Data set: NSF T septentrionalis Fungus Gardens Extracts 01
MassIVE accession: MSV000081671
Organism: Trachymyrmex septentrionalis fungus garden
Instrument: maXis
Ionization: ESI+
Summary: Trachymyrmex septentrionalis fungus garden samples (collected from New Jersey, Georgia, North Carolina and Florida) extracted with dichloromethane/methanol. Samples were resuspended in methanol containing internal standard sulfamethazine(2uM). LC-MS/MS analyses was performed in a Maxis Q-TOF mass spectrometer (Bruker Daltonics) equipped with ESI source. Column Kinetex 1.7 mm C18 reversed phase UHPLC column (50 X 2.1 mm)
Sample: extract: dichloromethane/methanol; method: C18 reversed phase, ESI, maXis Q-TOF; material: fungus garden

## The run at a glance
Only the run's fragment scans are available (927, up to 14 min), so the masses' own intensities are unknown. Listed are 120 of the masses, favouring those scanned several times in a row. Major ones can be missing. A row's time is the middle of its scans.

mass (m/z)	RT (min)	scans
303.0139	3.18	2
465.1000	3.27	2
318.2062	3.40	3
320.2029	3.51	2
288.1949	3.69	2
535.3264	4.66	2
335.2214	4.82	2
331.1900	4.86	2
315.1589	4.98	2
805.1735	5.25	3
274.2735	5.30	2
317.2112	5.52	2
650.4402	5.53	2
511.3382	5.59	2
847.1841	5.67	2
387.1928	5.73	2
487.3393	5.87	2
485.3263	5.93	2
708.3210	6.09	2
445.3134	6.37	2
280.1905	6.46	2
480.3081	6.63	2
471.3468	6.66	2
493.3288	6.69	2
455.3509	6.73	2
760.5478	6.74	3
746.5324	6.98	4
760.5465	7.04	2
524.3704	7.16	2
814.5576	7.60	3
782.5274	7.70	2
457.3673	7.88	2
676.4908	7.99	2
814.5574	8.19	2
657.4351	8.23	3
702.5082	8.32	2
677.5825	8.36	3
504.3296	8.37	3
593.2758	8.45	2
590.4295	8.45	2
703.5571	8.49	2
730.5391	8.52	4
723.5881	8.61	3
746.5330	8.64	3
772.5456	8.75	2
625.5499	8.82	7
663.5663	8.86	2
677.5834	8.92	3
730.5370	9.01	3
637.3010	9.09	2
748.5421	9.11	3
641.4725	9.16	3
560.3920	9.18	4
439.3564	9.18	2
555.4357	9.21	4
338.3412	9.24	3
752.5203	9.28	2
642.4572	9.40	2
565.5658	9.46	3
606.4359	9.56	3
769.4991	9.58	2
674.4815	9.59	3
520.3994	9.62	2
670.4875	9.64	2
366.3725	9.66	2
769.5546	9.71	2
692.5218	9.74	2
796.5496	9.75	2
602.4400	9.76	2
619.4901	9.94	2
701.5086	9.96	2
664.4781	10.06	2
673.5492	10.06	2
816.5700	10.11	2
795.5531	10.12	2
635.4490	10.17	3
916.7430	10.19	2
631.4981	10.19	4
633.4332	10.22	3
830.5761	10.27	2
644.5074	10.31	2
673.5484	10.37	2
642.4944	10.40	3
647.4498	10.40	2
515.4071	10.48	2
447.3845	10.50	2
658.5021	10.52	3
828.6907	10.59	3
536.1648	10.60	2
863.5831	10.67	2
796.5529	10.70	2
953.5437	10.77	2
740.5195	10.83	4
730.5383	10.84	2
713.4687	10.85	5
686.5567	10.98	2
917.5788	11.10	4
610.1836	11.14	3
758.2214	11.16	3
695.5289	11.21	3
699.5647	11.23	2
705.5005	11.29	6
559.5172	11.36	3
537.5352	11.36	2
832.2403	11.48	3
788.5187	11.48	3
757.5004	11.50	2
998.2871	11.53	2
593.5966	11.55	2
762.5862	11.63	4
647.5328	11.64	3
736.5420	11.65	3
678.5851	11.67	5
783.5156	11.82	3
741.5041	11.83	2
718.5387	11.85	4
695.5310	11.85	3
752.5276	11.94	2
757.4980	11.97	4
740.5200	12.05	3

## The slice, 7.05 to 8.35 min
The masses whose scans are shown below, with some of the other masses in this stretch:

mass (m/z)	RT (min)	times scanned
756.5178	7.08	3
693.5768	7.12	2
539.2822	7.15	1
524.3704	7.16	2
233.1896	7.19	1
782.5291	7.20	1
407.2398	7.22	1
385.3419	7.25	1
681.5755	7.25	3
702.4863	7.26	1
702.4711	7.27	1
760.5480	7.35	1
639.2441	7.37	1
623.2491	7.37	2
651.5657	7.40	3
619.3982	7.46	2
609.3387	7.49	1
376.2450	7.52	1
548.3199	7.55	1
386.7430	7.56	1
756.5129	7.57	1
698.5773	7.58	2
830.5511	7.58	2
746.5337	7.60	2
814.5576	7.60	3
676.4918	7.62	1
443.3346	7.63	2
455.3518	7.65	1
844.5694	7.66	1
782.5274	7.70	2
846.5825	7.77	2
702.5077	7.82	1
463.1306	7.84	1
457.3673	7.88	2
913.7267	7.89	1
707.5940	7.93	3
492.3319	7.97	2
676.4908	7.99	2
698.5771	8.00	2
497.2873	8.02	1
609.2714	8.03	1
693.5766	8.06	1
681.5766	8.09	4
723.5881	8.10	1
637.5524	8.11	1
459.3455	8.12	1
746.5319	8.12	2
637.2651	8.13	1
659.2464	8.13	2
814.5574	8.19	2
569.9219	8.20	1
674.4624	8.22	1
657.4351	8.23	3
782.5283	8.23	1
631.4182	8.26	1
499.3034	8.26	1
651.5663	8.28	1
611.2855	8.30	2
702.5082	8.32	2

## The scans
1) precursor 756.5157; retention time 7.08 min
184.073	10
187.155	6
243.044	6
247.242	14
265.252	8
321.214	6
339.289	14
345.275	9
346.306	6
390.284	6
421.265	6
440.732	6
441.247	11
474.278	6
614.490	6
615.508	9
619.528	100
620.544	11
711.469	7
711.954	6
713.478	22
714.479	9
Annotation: Probably PA 38:5;O, C41H71O9P, as [M+NH4]+. (p = 0.74).
Fragment ions:
- 619.528 = C39H71O5+
- 615.508 = C36H72O5P+
- 614.490 = C35H69NO5P+
- 390.284 = C20H40NO6+
- 339.289 = C21H39O3+
- 265.252 = C18H33O+
- 247.242 = C18H31+
- 184.073 = C5H15NO4P+

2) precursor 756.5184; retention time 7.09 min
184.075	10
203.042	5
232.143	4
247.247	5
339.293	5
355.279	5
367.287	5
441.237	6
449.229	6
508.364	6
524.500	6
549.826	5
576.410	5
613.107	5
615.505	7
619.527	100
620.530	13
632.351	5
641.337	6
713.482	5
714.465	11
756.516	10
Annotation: Ion formula probably C41H75NO9P+. (p = 0.57).
Fragment ions:
- 756.516 = C41H75NO9P+ (precursor)
- 619.527 = C39H71O5+
- 508.364 = C29H50NO6+
- 449.229 = C21H38O8P+
- 184.075 = C12H10NO+

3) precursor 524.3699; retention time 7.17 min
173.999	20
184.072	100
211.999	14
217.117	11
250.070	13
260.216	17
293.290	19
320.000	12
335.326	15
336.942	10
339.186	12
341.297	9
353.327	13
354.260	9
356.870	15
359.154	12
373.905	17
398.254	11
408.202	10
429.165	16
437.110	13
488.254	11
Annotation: Ion formula probably C26H55NO7P+.

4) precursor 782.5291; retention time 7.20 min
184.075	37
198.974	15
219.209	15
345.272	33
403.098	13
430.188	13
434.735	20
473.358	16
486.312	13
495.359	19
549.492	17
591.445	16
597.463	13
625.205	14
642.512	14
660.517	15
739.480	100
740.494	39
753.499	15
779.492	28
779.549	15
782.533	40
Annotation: Ion formula probably C41H78NNaO9P+. Another ion of the same compound would help confirm this.

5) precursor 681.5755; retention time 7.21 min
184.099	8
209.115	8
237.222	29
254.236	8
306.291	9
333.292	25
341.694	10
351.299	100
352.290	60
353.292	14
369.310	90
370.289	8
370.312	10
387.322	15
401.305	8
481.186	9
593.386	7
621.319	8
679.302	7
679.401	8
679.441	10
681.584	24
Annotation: Ion formula probably C40H77N2O6+. This scan alone may not settle the call. (p = 0.79).
Fragment ions:
- 681.584 = C40H77N2O6+ (precursor)
- 387.322 = C21H43N2O4+
- 369.310 = C21H41N2O3+
- 351.299 = C21H39N2O2+
- 237.222 = C16H29O+
Possible structures for C40H76N2O6 [M+H]+ (probability):
- 21% CCCCCCCCCCCCCC(CC(=O)NC(CCCN)C(=O)O)OC(=O)C(O)CCCCCCCCC1CC1CCCCCC
- 5% CCCCCCCCCCCCCC(CC(=O)NC(CCCN)C(=O)O)OC(=O)CC(O)CCCCCCCC1CC1CCCCCC
- 74% none of these

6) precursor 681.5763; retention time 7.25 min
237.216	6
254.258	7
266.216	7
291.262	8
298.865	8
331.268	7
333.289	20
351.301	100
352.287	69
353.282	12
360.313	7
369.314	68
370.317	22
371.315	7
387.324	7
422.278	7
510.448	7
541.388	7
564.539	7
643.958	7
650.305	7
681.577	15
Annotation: Ion formula probably C40H77N2O6+. (p = 0.75).
Fragment ions:
- 681.577 = C40H77N2O6+ (precursor)
- 371.315 = C22H43O4+
- 369.314 = C26H41O+
- 352.287 = C24H36N2+•
- 351.301 = C21H39N2O2+
- 333.289 = C21H37N2O+

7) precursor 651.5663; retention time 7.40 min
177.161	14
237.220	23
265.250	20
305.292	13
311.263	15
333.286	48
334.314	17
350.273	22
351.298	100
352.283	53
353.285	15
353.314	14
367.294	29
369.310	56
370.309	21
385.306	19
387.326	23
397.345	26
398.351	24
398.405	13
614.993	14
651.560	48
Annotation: Ion formula C39H75N2O5+; adduct and structure open. This scan alone may not settle the call.

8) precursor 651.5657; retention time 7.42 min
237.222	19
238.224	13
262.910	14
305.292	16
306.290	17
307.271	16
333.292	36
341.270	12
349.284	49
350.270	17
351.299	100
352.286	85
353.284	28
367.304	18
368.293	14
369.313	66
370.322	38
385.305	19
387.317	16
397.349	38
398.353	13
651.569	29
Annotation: Ion formula C39H75N2O5+; adduct and structure open. This scan alone may not settle the call.

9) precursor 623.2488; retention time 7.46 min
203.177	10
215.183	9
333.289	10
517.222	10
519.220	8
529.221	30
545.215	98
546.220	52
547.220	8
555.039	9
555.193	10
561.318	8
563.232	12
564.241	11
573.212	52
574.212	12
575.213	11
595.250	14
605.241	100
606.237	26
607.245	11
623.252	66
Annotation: Likely formula C35H34N4O7 ([M+H]+, ion C35H35N4O7+). (p = 0.94). Likely class: Tetrapyrroles and derivatives.
Fragment ions:
- 623.252 = C35H35N4O7+ (precursor)
- 605.241 = C35H33N4O6+ (H2O lost)
- 573.212 = C34H29N4O5+
- 545.215 = C30H31N3O7+•

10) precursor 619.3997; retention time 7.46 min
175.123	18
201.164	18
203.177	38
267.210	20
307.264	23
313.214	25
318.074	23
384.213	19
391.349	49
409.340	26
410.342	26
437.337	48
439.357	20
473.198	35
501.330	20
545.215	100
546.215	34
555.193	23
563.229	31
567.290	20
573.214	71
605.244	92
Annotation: Ion formula C39H55O6+; adduct and structure open. This scan alone may not settle the call. Some main peaks are unassigned, so the spectrum may be mixed.

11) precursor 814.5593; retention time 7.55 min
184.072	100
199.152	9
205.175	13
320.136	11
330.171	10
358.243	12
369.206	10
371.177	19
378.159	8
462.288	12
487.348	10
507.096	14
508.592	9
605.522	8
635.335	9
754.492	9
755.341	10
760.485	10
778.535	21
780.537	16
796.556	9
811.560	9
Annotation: Ion formula C44H81NO10P+; adduct and structure open.

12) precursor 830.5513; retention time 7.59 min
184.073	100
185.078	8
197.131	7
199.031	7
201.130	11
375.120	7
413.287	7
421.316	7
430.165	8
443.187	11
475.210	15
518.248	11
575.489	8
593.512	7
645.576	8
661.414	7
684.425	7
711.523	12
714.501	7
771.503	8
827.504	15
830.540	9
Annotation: Ion formula probably C44H81NO11P+. (p = 0.59).
Fragment ions:
- 684.425 = C36H63NO9P+
- 593.512 = C37H69O5+
- 575.489 = C33H67O7+
- 475.210 = C22H36O9P+
- 421.316 = C22H45O7+
- 375.120 = C16H24O8P+
- 197.131 = C8H22O3P+
- 184.073 = C5H15NO4P+

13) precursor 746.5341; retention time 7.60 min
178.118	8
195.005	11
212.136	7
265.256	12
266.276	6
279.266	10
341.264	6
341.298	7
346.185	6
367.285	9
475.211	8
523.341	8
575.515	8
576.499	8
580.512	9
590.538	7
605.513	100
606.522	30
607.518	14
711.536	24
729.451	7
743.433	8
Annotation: Likely formula C40H76NO9P ([M+H]+, ion C40H77NO9P+). (p = 0.74). Likely class: Glycerophospholipids.
Fragment ions:
- 606.522 = C34H73NO5P+
- 605.513 = C38H69O5+
- 590.538 = C34H72NO6+
- 576.499 = C36H66NO4+
- 575.515 = C34H72O4P+
- 523.341 = C26H52O8P+
- 367.285 = C22H39O4+
- 195.005 = C5H8O6P+

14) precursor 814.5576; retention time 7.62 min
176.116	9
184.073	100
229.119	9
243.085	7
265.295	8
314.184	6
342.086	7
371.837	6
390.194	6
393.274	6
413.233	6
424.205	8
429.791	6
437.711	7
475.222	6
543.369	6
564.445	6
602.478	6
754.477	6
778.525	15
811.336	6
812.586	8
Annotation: Probably PC 36:4;O2, C44H80NO10P, as [M+H]+. (p = 0.74).
Fragment ions:
- 602.478 = C37H64NO5+
- 413.233 = C25H33O5+
- 393.274 = C20H42O5P+
- 229.119 = C8H22O5P+
- 184.073 = C5H15NO4P+

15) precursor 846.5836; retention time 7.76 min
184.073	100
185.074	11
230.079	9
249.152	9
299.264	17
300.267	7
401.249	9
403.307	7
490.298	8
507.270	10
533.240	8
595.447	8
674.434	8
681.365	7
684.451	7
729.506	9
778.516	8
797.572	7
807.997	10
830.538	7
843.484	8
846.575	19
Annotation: Ion formula probably C45H85NO11P+. (p = 0.57).
Fragment ions:
- 846.575 = C45H85NO11P+ (precursor)
- 729.506 = C40H74O9P+
- 595.447 = C35H64O5P+
- 507.270 = C24H44O9P+
- 403.307 = C22H43O6+
- 401.249 = C28H33O2+
- 230.079 = C6H17NO6P+
- 184.073 = C5H15NO4P+

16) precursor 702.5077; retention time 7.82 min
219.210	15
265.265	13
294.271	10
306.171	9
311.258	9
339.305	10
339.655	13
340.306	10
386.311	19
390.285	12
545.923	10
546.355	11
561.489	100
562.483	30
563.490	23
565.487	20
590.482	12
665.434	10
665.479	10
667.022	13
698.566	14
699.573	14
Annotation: Lipid: PE 33:2 (C38H72NO8P, [M+H]+).
Fragment ions:
- 665.479 = C38H68NO6P+•
- 590.482 = C37H67O3P+•
- 562.483 = C35H64NO4+
- 561.489 = C36H65O4+
- 546.355 = C28H53NO7P+
- 339.305 = C25H39+
- 311.258 = C19H35O3+
- 306.171 = C17H24NO4+
- 219.210 = C16H27+

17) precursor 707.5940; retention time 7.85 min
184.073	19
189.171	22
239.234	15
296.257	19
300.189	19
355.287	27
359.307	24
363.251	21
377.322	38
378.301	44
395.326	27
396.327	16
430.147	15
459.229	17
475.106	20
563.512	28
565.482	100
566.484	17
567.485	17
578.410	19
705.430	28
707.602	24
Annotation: Ion formula probably C42H79N2O6+. This scan alone may not settle the call.

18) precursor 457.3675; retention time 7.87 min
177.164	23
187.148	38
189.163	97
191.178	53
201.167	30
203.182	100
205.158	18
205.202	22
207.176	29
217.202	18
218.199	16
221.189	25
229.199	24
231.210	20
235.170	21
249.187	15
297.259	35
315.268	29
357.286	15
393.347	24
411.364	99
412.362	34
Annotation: Ion formula C30H49O3+; adduct and structure open. This scan alone may not settle the call.

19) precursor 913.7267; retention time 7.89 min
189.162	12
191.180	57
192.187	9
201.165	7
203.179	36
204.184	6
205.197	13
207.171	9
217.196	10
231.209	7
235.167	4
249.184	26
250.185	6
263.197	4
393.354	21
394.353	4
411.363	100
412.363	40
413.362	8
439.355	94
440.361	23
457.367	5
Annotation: Ion formula C60H97O6+; adduct and structure open. (p = 0.96).
Fragment ions:
- 457.367 = C30H49O3+
- 439.355 = C30H47O2+
- 413.362 = C25H49O4+
- 411.363 = C29H47O+
- 249.184 = C16H25O2+
- 203.179 = C15H23+
- 191.180 = C14H23+

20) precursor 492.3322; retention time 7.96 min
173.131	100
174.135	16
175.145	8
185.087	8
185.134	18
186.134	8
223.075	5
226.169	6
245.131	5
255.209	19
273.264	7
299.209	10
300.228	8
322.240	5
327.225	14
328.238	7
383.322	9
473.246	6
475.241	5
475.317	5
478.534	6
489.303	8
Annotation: Ion formula probably C28H46NO6+. (p = 0.78).
Fragment ions:
- 223.075 = C15H11O2+
- 173.131 = C13H17+

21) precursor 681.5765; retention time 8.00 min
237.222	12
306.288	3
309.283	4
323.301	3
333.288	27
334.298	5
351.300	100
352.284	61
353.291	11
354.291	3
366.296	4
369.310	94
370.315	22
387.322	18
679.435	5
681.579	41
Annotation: Ion formula probably C40H77N2O6+. (p = 0.75).
Fragment ions:
- 681.579 = C40H77N2O6+ (precursor)
- 387.322 = C21H43N2O4+
- 369.310 = C21H41N2O3+
- 352.284 = C21H38NO3+
- 351.300 = C21H39N2O2+
- 237.222 = C16H29O+

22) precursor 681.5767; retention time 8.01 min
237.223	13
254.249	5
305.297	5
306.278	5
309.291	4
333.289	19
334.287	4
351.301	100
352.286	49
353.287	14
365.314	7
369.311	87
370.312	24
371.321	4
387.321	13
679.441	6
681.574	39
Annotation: Likely formula C40H76N2O6 ([M+H]+, ion C40H77N2O6+). (p = 0.73).
Fragment ions:
- 681.574 = C40H77N2O6+ (precursor)
- 387.321 = C21H43N2O4+
- 369.311 = C21H41N2O3+
- 365.314 = C22H41N2O2+
- 352.286 = C24H36N2+•
- 351.301 = C21H39N2O2+
- 333.289 = C21H37N2O+
- 306.278 = C20H36NO+
- 254.249 = C16H32NO+
Possible structures for C40H76N2O6 [M+H]+ (probability):
- 45% CCCCCCCCCCCCCC(CC(=O)NC(CCCN)C(=O)O)OC(=O)CC(O)CCCCCCCC1CC1CCCCCC
- 19% CCCCCCCCCCCCCC(CC(=O)NC(CCCN)C(=O)O)OC(=O)C(O)CCCCCCCCC1CC1CCCCCC
- 36% none of these

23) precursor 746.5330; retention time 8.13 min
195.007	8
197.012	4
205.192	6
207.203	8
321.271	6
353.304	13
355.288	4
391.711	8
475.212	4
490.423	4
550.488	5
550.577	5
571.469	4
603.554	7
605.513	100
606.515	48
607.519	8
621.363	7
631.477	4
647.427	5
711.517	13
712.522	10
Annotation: Likely formula C40H76NO9P ([M+H]+, ion C40H77NO9P+). (p = 0.74). Likely class: Glycerophospholipids.
Fragment ions:
- 711.517 = C40H74NO7P+•
- 647.427 = C34H64O9P+ (C6H13N lost)
- 605.513 = C38H69O5+
- 603.554 = C36H75O6+
- 571.469 = C37H63O4+
- 490.423 = C31H56NO3+
- 353.304 = C22H41O3+

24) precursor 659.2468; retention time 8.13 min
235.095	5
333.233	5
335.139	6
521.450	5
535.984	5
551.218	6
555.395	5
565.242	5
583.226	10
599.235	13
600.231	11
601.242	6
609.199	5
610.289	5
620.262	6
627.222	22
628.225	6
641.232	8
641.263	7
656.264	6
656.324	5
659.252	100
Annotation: Losses from the precursor: CH4O to 627.222, C12H20O10 to 335.139.

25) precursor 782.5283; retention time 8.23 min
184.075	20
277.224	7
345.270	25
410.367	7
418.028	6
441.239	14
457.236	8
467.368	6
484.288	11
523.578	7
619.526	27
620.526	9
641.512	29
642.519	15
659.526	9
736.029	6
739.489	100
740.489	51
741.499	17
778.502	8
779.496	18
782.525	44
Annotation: Ion formula probably C41H78NNaO9P+. (p = 0.64).
Fragment ions:
- 782.525 = C41H78NNaO9P+ (precursor)
- 739.489 = C39H73NaO9P+ (C2H5N lost)
- 619.526 = C37H72NaO5+
- 457.236 = C23H38O7P+
- 184.075 = C12H10NO+

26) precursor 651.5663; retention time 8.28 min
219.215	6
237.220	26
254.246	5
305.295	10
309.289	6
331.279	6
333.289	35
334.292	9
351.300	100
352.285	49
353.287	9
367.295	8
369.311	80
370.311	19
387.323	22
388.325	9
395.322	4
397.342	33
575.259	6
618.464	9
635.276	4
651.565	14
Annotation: Likely formula C39H74N2O5 ([M+H]+, ion C39H75N2O5+). (p = 0.97). Likely class: Carboxylic acids and derivatives.
Fragment ions:
- 651.565 = C39H75N2O5+ (precursor)
- 397.342 = C23H45N2O3+
- 387.323 = C21H43N2O4+
- 369.311 = C21H41N2O3+
- 367.295 = C21H39N2O3+
- 352.285 = C21H38NO3+
- 351.300 = C21H39N2O2+
- 333.289 = C21H37N2O+
- 309.289 = C19H37N2O+
- 305.295 = C20H37N2+
- 237.220 = C16H29O+
Possible structures for C39H74N2O5 [M+H]+ (probability):
- 8% CCCCCCCCC=CCCCCCCCC(=O)OC(CCCCCCCCCCCCC)CC(=O)NC(CCCN)C(=O)O (in silico)
- 7% CCCCCCCCC=CCCCCCCCC(=O)OC(CCCCCCCC)CCCCCCC(=O)NC(CCCN)C(=O)O
- 85% none of these

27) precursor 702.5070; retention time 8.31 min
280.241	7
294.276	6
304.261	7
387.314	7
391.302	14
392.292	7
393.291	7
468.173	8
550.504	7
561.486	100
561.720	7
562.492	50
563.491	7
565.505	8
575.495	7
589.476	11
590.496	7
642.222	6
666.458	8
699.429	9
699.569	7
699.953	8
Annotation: Lipid: PE 33:2 (C38H72NO8P, [M+H]+).
Fragment ions:
- 589.476 = C37H66O3P+
- 561.486 = C36H65O4+
- 392.292 = C20H43NO4P+

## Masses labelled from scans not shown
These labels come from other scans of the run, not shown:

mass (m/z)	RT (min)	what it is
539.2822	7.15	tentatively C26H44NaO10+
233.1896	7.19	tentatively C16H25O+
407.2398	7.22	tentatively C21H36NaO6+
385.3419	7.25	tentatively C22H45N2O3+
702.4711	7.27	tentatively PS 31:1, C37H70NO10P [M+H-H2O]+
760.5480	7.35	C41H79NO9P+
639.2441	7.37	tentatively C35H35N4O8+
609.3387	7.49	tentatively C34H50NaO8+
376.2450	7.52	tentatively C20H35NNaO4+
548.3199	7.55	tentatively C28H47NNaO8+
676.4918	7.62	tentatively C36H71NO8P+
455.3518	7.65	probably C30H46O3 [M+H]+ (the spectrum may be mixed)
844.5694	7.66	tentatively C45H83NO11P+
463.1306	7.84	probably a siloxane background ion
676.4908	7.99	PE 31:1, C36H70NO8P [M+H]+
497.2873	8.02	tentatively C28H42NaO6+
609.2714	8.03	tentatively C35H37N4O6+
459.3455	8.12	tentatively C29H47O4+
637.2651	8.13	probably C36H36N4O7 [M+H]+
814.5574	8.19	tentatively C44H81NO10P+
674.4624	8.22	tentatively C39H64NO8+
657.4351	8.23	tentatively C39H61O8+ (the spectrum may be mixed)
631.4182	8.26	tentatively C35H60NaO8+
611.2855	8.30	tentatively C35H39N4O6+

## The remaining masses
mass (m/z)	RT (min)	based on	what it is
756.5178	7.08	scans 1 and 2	likely PA 38:5;O, C41H71O9P [M+NH4]+
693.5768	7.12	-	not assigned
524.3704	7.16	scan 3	tentatively C26H55NO7P+
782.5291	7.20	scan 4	tentatively C41H78NNaO9P+
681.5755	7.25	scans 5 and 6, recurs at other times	tentatively C40H77N2O6+ (perhaps background, or a peak's tail)
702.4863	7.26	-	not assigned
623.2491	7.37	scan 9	probably C35H34N4O7 [M+H]+
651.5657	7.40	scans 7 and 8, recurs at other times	probably C39H75N2O5+ (perhaps background, or a peak's tail)
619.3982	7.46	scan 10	probably C39H55O6+ (the spectrum may be mixed)
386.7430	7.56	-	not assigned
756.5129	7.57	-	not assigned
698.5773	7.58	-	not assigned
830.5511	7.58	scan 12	tentatively C44H81NO11P+
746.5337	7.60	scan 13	probably C40H76NO9P [M+H]+
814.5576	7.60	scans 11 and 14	likely PC 36:4;O2, C44H80NO10P [M+H]+
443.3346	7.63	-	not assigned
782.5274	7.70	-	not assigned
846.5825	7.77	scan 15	tentatively C45H85NO11P+
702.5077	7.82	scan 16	PE 33:2, C38H72NO8P [M+H]+
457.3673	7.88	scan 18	probably C30H49O3+
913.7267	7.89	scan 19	C60H97O6+
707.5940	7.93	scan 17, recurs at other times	tentatively C42H79N2O6+ (perhaps background, or a peak's tail)
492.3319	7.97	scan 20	tentatively C28H46NO6+
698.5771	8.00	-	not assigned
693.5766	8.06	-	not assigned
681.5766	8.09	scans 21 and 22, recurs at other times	probably C40H76N2O6 [M+H]+ (perhaps background, or a peak's tail)
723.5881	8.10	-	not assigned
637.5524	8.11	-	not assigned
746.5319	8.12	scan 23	probably C40H76NO9P [M+H]+
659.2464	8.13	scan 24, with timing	probably [M+Na]+ of the molecule that gives 637.2651 (C36H36N4O7)
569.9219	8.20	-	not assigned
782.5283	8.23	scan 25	tentatively C41H78NNaO9P+
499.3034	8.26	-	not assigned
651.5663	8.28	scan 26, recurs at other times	probably C39H74N2O5 [M+H]+ (perhaps background, or a peak's tail)
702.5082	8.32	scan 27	PE 33:2, C38H72NO8P [M+H]+

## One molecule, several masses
- At 8.13 min, 2 masses probably come from one molecule, C36H36N4O7: 637.2651 [M+H]+ and 659.2464 [M+Na]+.